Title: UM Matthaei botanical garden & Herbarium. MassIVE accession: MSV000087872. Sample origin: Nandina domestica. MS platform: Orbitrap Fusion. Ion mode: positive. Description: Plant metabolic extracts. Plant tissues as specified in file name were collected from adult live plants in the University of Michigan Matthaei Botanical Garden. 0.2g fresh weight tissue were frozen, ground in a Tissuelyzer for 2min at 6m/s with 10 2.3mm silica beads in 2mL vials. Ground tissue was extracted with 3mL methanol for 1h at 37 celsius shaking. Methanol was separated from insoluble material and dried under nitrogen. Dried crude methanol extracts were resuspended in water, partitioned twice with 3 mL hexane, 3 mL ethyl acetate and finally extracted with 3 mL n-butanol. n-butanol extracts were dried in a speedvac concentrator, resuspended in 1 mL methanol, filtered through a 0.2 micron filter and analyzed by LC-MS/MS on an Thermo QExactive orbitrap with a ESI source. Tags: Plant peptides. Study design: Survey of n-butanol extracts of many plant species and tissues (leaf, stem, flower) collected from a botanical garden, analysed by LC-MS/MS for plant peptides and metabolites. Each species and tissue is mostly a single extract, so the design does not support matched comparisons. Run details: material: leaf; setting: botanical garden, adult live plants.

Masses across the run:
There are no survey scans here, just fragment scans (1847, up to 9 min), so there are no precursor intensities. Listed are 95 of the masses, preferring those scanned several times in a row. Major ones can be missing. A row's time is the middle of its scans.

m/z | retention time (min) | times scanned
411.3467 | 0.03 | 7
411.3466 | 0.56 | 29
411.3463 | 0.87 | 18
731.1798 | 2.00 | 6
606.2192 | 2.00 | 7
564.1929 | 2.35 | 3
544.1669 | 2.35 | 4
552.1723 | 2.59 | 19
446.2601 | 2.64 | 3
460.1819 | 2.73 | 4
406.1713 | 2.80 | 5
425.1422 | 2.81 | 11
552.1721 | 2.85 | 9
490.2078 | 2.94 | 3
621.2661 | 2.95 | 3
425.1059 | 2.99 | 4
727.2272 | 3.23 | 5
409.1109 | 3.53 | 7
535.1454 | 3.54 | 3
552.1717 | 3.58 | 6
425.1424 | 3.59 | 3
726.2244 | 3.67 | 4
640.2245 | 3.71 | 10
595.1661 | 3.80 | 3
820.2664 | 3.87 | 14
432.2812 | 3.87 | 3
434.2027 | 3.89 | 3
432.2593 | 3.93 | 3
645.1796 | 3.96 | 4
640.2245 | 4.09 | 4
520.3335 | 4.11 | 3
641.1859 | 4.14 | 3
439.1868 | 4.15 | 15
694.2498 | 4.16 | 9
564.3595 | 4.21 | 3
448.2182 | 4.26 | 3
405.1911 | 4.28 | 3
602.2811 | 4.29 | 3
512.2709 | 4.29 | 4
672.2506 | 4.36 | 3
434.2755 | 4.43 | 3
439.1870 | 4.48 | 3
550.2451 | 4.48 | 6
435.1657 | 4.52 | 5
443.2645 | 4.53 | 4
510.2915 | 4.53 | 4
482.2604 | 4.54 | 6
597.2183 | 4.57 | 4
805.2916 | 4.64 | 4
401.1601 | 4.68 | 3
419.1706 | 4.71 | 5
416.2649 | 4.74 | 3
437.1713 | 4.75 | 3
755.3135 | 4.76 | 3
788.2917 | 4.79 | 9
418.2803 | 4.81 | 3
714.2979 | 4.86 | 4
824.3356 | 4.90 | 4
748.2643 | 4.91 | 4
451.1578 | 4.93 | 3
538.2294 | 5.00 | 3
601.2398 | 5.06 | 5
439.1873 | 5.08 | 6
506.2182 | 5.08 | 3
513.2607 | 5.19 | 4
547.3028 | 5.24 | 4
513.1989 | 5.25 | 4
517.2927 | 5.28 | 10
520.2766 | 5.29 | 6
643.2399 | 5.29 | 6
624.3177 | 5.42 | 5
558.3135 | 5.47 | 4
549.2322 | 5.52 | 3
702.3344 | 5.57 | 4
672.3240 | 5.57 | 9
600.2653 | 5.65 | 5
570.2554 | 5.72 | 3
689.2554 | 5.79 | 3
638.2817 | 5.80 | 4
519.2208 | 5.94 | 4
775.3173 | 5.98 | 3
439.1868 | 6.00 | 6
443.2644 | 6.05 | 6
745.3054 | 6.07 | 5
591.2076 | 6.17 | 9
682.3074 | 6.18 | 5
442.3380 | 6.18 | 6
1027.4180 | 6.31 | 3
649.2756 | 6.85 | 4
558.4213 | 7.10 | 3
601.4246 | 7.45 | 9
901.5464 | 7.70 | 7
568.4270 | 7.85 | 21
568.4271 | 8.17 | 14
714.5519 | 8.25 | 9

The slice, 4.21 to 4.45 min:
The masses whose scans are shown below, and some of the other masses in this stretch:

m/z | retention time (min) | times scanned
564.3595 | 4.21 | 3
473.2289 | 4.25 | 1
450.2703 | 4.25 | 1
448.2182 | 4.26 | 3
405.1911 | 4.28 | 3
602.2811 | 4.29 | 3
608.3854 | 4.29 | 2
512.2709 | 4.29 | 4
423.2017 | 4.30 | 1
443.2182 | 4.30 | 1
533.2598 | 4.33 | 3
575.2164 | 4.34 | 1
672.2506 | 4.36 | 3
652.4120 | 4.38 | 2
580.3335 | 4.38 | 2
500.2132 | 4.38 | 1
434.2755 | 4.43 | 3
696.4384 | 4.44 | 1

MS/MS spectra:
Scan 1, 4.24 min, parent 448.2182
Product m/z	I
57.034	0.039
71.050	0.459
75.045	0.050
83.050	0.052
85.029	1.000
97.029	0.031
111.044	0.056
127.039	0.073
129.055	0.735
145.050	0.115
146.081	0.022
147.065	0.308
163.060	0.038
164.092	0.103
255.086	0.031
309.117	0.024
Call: [M+NH4]+ of C20H30O10; a weak lead is CC1OC(OC2C(O)C(CO)OC(OCCc3ccccc3)C2O)C(O)C(O)C1O or something close to it. Confidence 0.52.
Annotated peaks: 71.050 C4H7O+; 75.045 C3H7O2+; 83.050 C5H7O+; 85.029 C4H5O2+; 111.044 C6H7O2+; 127.039 C6H7O3+; 129.055 C6H9O3+; 145.050 C6H9O4+; 147.065 C6H11O4+; 164.092 C6H14NO4+

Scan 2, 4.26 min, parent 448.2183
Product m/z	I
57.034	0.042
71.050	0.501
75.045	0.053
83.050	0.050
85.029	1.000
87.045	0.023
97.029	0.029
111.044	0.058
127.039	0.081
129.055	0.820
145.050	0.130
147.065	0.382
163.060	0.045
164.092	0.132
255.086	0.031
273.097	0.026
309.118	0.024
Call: [M+NH4]+ of C20H30O10; a weak lead is CC1OC(OC2C(O)C(CO)OC(OCCc3ccccc3)C2O)C(O)C(O)C1O or something close to it. Confidence 0.52.
Annotated peaks: 57.034 C3H5O+; 71.050 C4H7O+; 75.045 C3H7O2+; 83.050 C5H7O+; 85.029 C4H5O2+; 111.044 C6H7O2+; 127.039 C6H7O3+; 129.055 C6H9O3+; 145.050 C6H9O4+; 147.065 C6H11O4+; 163.060 C6H11O5+; 164.092 C6H14NO4+

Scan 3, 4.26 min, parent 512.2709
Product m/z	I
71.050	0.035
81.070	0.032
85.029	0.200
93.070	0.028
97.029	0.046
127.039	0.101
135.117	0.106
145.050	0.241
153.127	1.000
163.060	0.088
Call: Likely formula C22H38O12 ([M+NH4]+, ion C22H42NO12+). Confidence 0.99.
Annotated peaks: 85.029 C4H5O2+; 97.029 C5H5O2+; 127.039 C6H7O3+; 135.117 C10H15+; 145.050 C6H9O4+; 153.127 C10H17O+; 163.060 C6H11O5+

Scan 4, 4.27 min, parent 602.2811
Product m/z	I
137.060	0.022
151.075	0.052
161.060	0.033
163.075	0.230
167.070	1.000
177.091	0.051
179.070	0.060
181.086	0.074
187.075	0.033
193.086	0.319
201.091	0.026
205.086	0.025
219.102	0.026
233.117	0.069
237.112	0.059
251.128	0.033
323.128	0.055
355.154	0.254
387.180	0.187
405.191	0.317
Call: [M+NH4]+ of C28H40O13; a weak lead is COc1cc(CC(CO)C(COC2OC(CO)C(O)C(O)C2O)Cc2cc(OC)c(O)c(OC)c2)cc(OC)c1O or something close to it. Confidence 0.51.
Annotated peaks: 151.075 C9H11O2+; 163.075 C10H11O2+; 167.070 C9H11O3+; 177.091 C11H13O2+; 179.070 C10H11O3+; 181.086 C10H13O3+; 193.086 C11H13O3+; 233.117 C14H17O3+; 237.112 C13H17O4+; 323.128 C20H19O4+; 405.191 C22H29O7+
Possible structures for C28H40O13 [M+NH4]+ (probability): COc1cc(CC(CO)C(COC2OC(CO)C(O)C(O)C2O)Cc2cc(OC)c(O)c(OC)c2)cc(OC)c1O, p=23%; COCC(Cc1cc(OC)c(O)c(OC)c1)C(COC1OC(CO)C(O)C(O)C1O)Cc1cc(O)c(O)c(OC)c1, p=4%; COc1cc(CC(CO)C(CO)Cc2cc(OC)c(OC3OC(CO)C(O)C(O)C3O)c(OC)c2)cc(OC)c1O, p=3%; not listed, p=70%

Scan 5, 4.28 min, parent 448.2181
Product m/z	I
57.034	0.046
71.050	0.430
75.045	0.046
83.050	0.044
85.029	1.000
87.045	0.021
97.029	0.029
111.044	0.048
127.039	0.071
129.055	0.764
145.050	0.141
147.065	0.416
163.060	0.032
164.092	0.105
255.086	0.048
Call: [M+NH4]+ of C20H30O10; a weak lead is CC1OC(OC2C(O)C(CO)OC(OCCc3ccccc3)C2O)C(O)C(O)C1O or something close to it. Confidence 0.52.
Annotated peaks: 57.034 C3H5O+; 71.050 C4H7O+; 75.045 C3H7O2+; 83.050 C5H7O+; 85.029 C4H5O2+; 111.044 C6H7O2+; 127.039 C6H7O3+; 129.055 C6H9O3+; 145.050 C6H9O4+; 147.065 C6H11O4+; 164.092 C6H14NO4+; 255.086 C12H15O6+

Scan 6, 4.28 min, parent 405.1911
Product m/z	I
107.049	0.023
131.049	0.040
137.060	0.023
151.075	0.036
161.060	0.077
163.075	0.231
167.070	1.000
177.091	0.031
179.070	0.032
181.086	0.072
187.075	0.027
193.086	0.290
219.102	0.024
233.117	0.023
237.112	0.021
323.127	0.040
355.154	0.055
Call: The ion is C22H29O7+. Confidence 1.00.
Annotated peaks: 161.060 C10H9O2+; 163.075 C10H11O2+; 167.070 C9H11O3+; 181.086 C10H13O3+; 193.086 C11H13O3+; 323.127 C20H19O4+; 355.154 C21H23O5+

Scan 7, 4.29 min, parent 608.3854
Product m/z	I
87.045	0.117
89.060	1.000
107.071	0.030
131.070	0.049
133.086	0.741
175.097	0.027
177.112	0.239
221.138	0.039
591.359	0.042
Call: Tentative: HO-PEG13-OH (C26H54O14, [M+NH4]+), OCCOCCOCCOCCOCCOCCOCCOCCOCCOCCOCCOCCOCCO, or a close isomer.
Annotated peaks: 87.045 C4H7O2+; 89.060 C4H9O2+; 133.086 C6H13O3+; 177.112 C8H17O4+; 221.138 C10H21O5+

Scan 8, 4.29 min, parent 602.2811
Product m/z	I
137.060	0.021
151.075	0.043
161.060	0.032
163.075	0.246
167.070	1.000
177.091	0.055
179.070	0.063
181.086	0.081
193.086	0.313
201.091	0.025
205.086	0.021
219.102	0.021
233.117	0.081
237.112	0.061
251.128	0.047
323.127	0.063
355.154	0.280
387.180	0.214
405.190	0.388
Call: [M+NH4]+ of C28H40O13; a weak lead is COc1cc(CC(CO)C(COC2OC(CO)C(O)C(O)C2O)Cc2cc(OC)c(O)c(OC)c2)cc(OC)c1O or something close to it. Confidence 0.51.
Annotated peaks: 151.075 C9H11O2+; 163.075 C10H11O2+; 167.070 C9H11O3+; 177.091 C11H13O2+; 179.070 C10H11O3+; 181.086 C10H13O3+; 193.086 C11H13O3+; 233.117 C14H17O3+; 237.112 C13H17O4+; 251.128 C14H19O4+; 323.127 C20H19O4+; 405.190 C22H29O7+
Possible structures for C28H40O13 [M+NH4]+ (probability): COc1cc(CC(CO)C(COC2OC(CO)C(O)C(O)C2O)Cc2cc(OC)c(O)c(OC)c2)cc(OC)c1O, p=23%; COCC(Cc1cc(OC)c(O)c(OC)c1)C(COC1OC(CO)C(O)C(O)C1O)Cc1cc(O)c(O)c(OC)c1, p=4%; COc1cc(CC(CO)C(CO)Cc2cc(OC)c(OC3OC(CO)C(O)C(O)C3O)c(OC)c2)cc(OC)c1O, p=3%; not listed, p=70%

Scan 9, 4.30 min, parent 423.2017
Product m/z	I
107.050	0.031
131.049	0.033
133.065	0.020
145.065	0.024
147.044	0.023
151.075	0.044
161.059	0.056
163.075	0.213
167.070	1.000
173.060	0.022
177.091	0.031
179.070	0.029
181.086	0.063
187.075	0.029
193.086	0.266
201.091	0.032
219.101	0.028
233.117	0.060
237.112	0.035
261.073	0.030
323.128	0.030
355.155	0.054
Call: [M+H]+ of C22H30O8; best candidate, uncertain: 5,5'-Dimethoxysecoisolariciresinol, COc1cc(CC(CO)C(CO)Cc2cc(OC)c(O)c(OC)c2)cc(OC)c1O. Confidence 0.56.
Annotated peaks: 151.075 C9H11O2+; 161.059 C10H9O2+; 163.075 C10H11O2+; 167.070 C9H11O3+; 181.086 C10H13O3+; 193.086 C11H13O3+; 233.117 C14H17O3+; 355.155 C21H23O5+
Possible structures for C22H30O8 [M+H]+ (probability): 5,5'-Dimethoxysecoisolariciresinol, COc1cc(CC(CO)C(CO)Cc2cc(OC)c(O)c(OC)c2)cc(OC)c1O, p=56%; COc1cc(CC(O)C(O)CC(O)CCc2cc(OC)c(O)c(OC)c2)ccc1O, p=4%; not listed, p=40%

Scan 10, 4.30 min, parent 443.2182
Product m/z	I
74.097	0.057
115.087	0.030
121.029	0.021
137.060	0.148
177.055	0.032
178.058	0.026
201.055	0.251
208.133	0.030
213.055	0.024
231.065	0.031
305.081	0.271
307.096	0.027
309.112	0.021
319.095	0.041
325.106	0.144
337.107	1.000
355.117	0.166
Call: Ion formula probably C24H31N2O6+. Much of the strong signal is not assigned to this ion.

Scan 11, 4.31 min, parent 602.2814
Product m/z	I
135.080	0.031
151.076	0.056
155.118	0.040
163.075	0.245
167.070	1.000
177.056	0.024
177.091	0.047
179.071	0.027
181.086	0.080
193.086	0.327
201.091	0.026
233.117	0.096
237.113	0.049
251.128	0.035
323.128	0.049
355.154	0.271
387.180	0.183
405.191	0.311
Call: [M+NH4]+ of C28H40O13; a weak lead is COc1cc(CC(CO)C(COC2OC(CO)C(O)C(O)C2O)Cc2cc(OC)c(O)c(OC)c2)cc(OC)c1O or something close to it. Confidence 0.51.
Annotated peaks: 151.076 C9H11O2+; 163.075 C10H11O2+; 167.070 C9H11O3+; 177.091 C11H13O2+; 181.086 C10H13O3+; 193.086 C11H13O3+; 233.117 C14H17O3+; 237.113 C13H17O4+; 323.128 C20H19O4+; 405.191 C22H29O7+
Possible structures for C28H40O13 [M+NH4]+ (probability): COc1cc(CC(CO)C(COC2OC(CO)C(O)C(O)C2O)Cc2cc(OC)c(O)c(OC)c2)cc(OC)c1O, p=23%; COCC(Cc1cc(OC)c(O)c(OC)c1)C(COC1OC(CO)C(O)C(O)C1O)Cc1cc(O)c(O)c(OC)c1, p=4%; COc1cc(CC(CO)C(CO)Cc2cc(OC)c(OC3OC(CO)C(O)C(O)C3O)c(OC)c2)cc(OC)c1O, p=3%; not listed, p=70%

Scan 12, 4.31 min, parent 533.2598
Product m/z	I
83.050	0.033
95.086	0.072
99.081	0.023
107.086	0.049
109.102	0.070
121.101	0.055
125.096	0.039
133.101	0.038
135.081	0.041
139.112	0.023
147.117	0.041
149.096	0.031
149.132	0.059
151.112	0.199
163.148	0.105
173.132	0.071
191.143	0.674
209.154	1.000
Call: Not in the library, but it fragments like Eriojaposide A (CC1=CC(=O)CC(C)(C)C1C=CC(C)OC1OC(COC2OCC(O)C(O)C2O)C(O)C(O)C1O) offset by +30.0106 = +CH2O. Ion C25H41O12+, neutral C25H40O12. The scaffold is a hypothesis.
Annotated peaks: 83.050 C5H7O+; 95.086 C7H11+; 99.081 C6H11O+; 107.086 C8H11+; 109.102 C8H13+; 121.101 C9H13+; 125.096 C8H13O+; 133.101 C10H13+; 135.081 C9H11O+; 139.112 C9H15O+; 147.117 C11H15+; 149.096 C10H13O+; 149.132 C11H17+; 151.112 C10H15O+; 163.148 C12H19+; 173.132 C13H17+; 191.143 C13H19O+; 209.154 C13H21O2+

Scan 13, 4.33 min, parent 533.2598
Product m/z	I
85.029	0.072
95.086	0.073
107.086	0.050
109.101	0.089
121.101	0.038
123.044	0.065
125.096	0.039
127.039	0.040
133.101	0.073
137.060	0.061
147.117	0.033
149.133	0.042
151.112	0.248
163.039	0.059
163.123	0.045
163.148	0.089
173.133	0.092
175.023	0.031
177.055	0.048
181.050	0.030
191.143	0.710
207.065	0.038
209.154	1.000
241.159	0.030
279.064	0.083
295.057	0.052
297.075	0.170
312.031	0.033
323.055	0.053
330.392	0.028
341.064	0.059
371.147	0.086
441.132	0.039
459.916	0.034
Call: Likely formula C25H40O12 ([M+H]+, ion C25H41O12+). Confidence 0.82.
Annotated peaks: 85.029 C4H5O2+; 95.086 C7H11+; 107.086 C8H11+; 109.101 C8H13+; 123.044 C7H7O2+; 133.101 C10H13+; 137.060 C8H9O2+; 149.133 C11H17+; 151.112 C10H15O+; 163.039 C9H7O3+; 163.148 C12H19+; 173.133 C13H17+; 177.055 C10H9O3+; 191.143 C13H19O+; 209.154 C13H21O2+

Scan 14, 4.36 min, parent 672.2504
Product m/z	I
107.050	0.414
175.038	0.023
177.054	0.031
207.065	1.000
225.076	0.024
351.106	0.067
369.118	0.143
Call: Likely formula C30H38O16 ([M+NH4]+, ion C30H42NO16+). Confidence 0.99. Likely class: Cinnamic acids and derivatives.
Annotated peaks: 107.050 C7H7O+; 207.065 C11H11O4+; 351.106 C17H19O8+; 369.118 C17H21O9+

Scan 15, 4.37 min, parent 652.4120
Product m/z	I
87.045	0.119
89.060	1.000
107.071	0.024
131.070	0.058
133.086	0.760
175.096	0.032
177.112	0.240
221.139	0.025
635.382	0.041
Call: Formula C28H58O15, ion [M+NH4]+. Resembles HO-PEG14-OH (OCCOCCOCCOCCOCCOCCOCCOCCOCCOCCOCCOCCOCCOCCO) but not peak for peak; possibly an isomer.
Annotated peaks: 87.045 C4H7O2+; 89.060 C4H9O2+; 131.070 C6H11O3+; 133.086 C6H13O3+; 175.096 C8H15O4+; 177.112 C8H17O4+; 221.139 C10H21O5+

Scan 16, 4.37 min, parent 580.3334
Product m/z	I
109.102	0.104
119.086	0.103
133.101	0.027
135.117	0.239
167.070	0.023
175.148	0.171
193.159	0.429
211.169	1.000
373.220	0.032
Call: Ion formula probably C27H50NO12+. Confidence 0.64.
Annotated peaks: 109.102 C8H13+; 119.086 C9H11+; 135.117 C10H15+; 175.148 C13H19+; 193.159 C13H21O+; 211.169 C13H23O2+

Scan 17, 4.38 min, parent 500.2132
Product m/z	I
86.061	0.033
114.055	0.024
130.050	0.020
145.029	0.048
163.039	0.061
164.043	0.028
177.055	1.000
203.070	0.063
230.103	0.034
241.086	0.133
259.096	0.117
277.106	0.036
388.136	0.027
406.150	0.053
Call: Likely formula C23H30O11 ([M+NH4]+, ion C23H34NO11+). Confidence 0.77.
Annotated peaks: 145.029 C9H5O2+; 163.039 C9H7O3+; 177.055 C10H9O3+; 203.070 C12H11O3+; 241.086 C15H13O3+; 259.096 C15H15O4+; 406.150 C20H24NO8+

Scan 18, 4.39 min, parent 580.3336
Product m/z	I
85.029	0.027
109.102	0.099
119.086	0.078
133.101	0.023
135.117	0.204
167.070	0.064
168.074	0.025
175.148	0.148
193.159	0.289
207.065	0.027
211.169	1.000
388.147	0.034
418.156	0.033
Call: Ion formula probably C27H50NO12+. Confidence 0.64.
Annotated peaks: 109.102 C8H13+; 119.086 C9H11+; 135.117 C10H15+; 167.070 C9H11O3+; 175.148 C13H19+; 193.159 C13H21O+; 211.169 C13H23O2+

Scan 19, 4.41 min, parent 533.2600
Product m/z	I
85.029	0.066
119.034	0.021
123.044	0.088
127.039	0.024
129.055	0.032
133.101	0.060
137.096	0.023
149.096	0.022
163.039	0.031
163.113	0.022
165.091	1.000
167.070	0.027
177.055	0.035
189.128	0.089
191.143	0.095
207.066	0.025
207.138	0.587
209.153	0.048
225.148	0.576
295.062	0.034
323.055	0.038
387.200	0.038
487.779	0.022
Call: Ion formula probably C25H41O12+. Confidence 0.63.
Annotated peaks: 85.029 C4H5O2+; 123.044 C7H7O2+; 133.101 C10H13+; 165.091 C10H13O2+; 189.128 C13H17O+; 191.143 C13H19O+; 207.138 C13H19O2+; 209.153 C13H21O2+; 225.148 C13H21O3+
Possible structures for C25H40O12 [M+H]+ (probability): CC1=CC(=O)C(O)C(C)(C)C1C=CC(C)OC1OC(COC2OC(C)C(O)C(O)C2O)C(O)C(O)C1O, p=18%; not listed, p=82%

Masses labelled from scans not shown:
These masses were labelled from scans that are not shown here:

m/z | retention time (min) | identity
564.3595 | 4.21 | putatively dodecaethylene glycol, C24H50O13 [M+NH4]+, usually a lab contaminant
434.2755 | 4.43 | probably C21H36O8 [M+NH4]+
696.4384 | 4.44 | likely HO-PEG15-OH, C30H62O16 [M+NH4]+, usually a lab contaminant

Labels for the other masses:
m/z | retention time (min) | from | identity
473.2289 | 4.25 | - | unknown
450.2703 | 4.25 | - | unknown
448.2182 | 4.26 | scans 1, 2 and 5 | tentatively CC1OC(OC2C(O)C(CO)OC(OCCc3ccccc3)C2O)C(O)C(O)C1O or an isomer, C20H30O10 [M+NH4]+
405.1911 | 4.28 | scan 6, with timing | probably [M+H-H2O]+ of the molecule that gives 423.2017 (tentatively 5,5'-Dimethoxysecoisolariciresinol)
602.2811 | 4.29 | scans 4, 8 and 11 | tentatively COc1cc(CC(CO)C(COC2OC(CO)C(O)C(O)C2O)Cc2cc(OC)c(O)c(OC)c2)cc(OC)c1O or an isomer, C28H40O13 [M+NH4]+
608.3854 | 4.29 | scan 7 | tentatively HO-PEG13-OH or an isomer, C26H54O14 [M+NH4]+, usually a lab contaminant
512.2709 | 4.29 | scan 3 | probably C22H38O12 [M+NH4]+
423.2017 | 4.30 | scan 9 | tentatively 5,5'-Dimethoxysecoisolariciresinol, C22H30O8 [M+H]+
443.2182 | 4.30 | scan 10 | tentatively C24H31N2O6+ (the spectrum may be mixed)
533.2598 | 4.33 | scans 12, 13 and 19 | probably C25H40O12 [M+H]+
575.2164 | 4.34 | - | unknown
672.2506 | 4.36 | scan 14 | probably C30H38O16 [M+NH4]+
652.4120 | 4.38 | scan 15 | tentatively HO-PEG14-OH or an isomer, C28H58O15 [M+NH4]+, usually a lab contaminant
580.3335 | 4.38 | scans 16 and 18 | tentatively C27H50NO12+
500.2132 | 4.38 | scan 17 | probably C23H30O11 [M+NH4]+

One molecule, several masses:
- At 4.30 min, 2 masses probably come from one molecule, tentatively 5,5'-Dimethoxysecoisolariciresinol (C22H30O8): 423.2017 [M+H]+ and 405.1911 [M+H-H2O]+.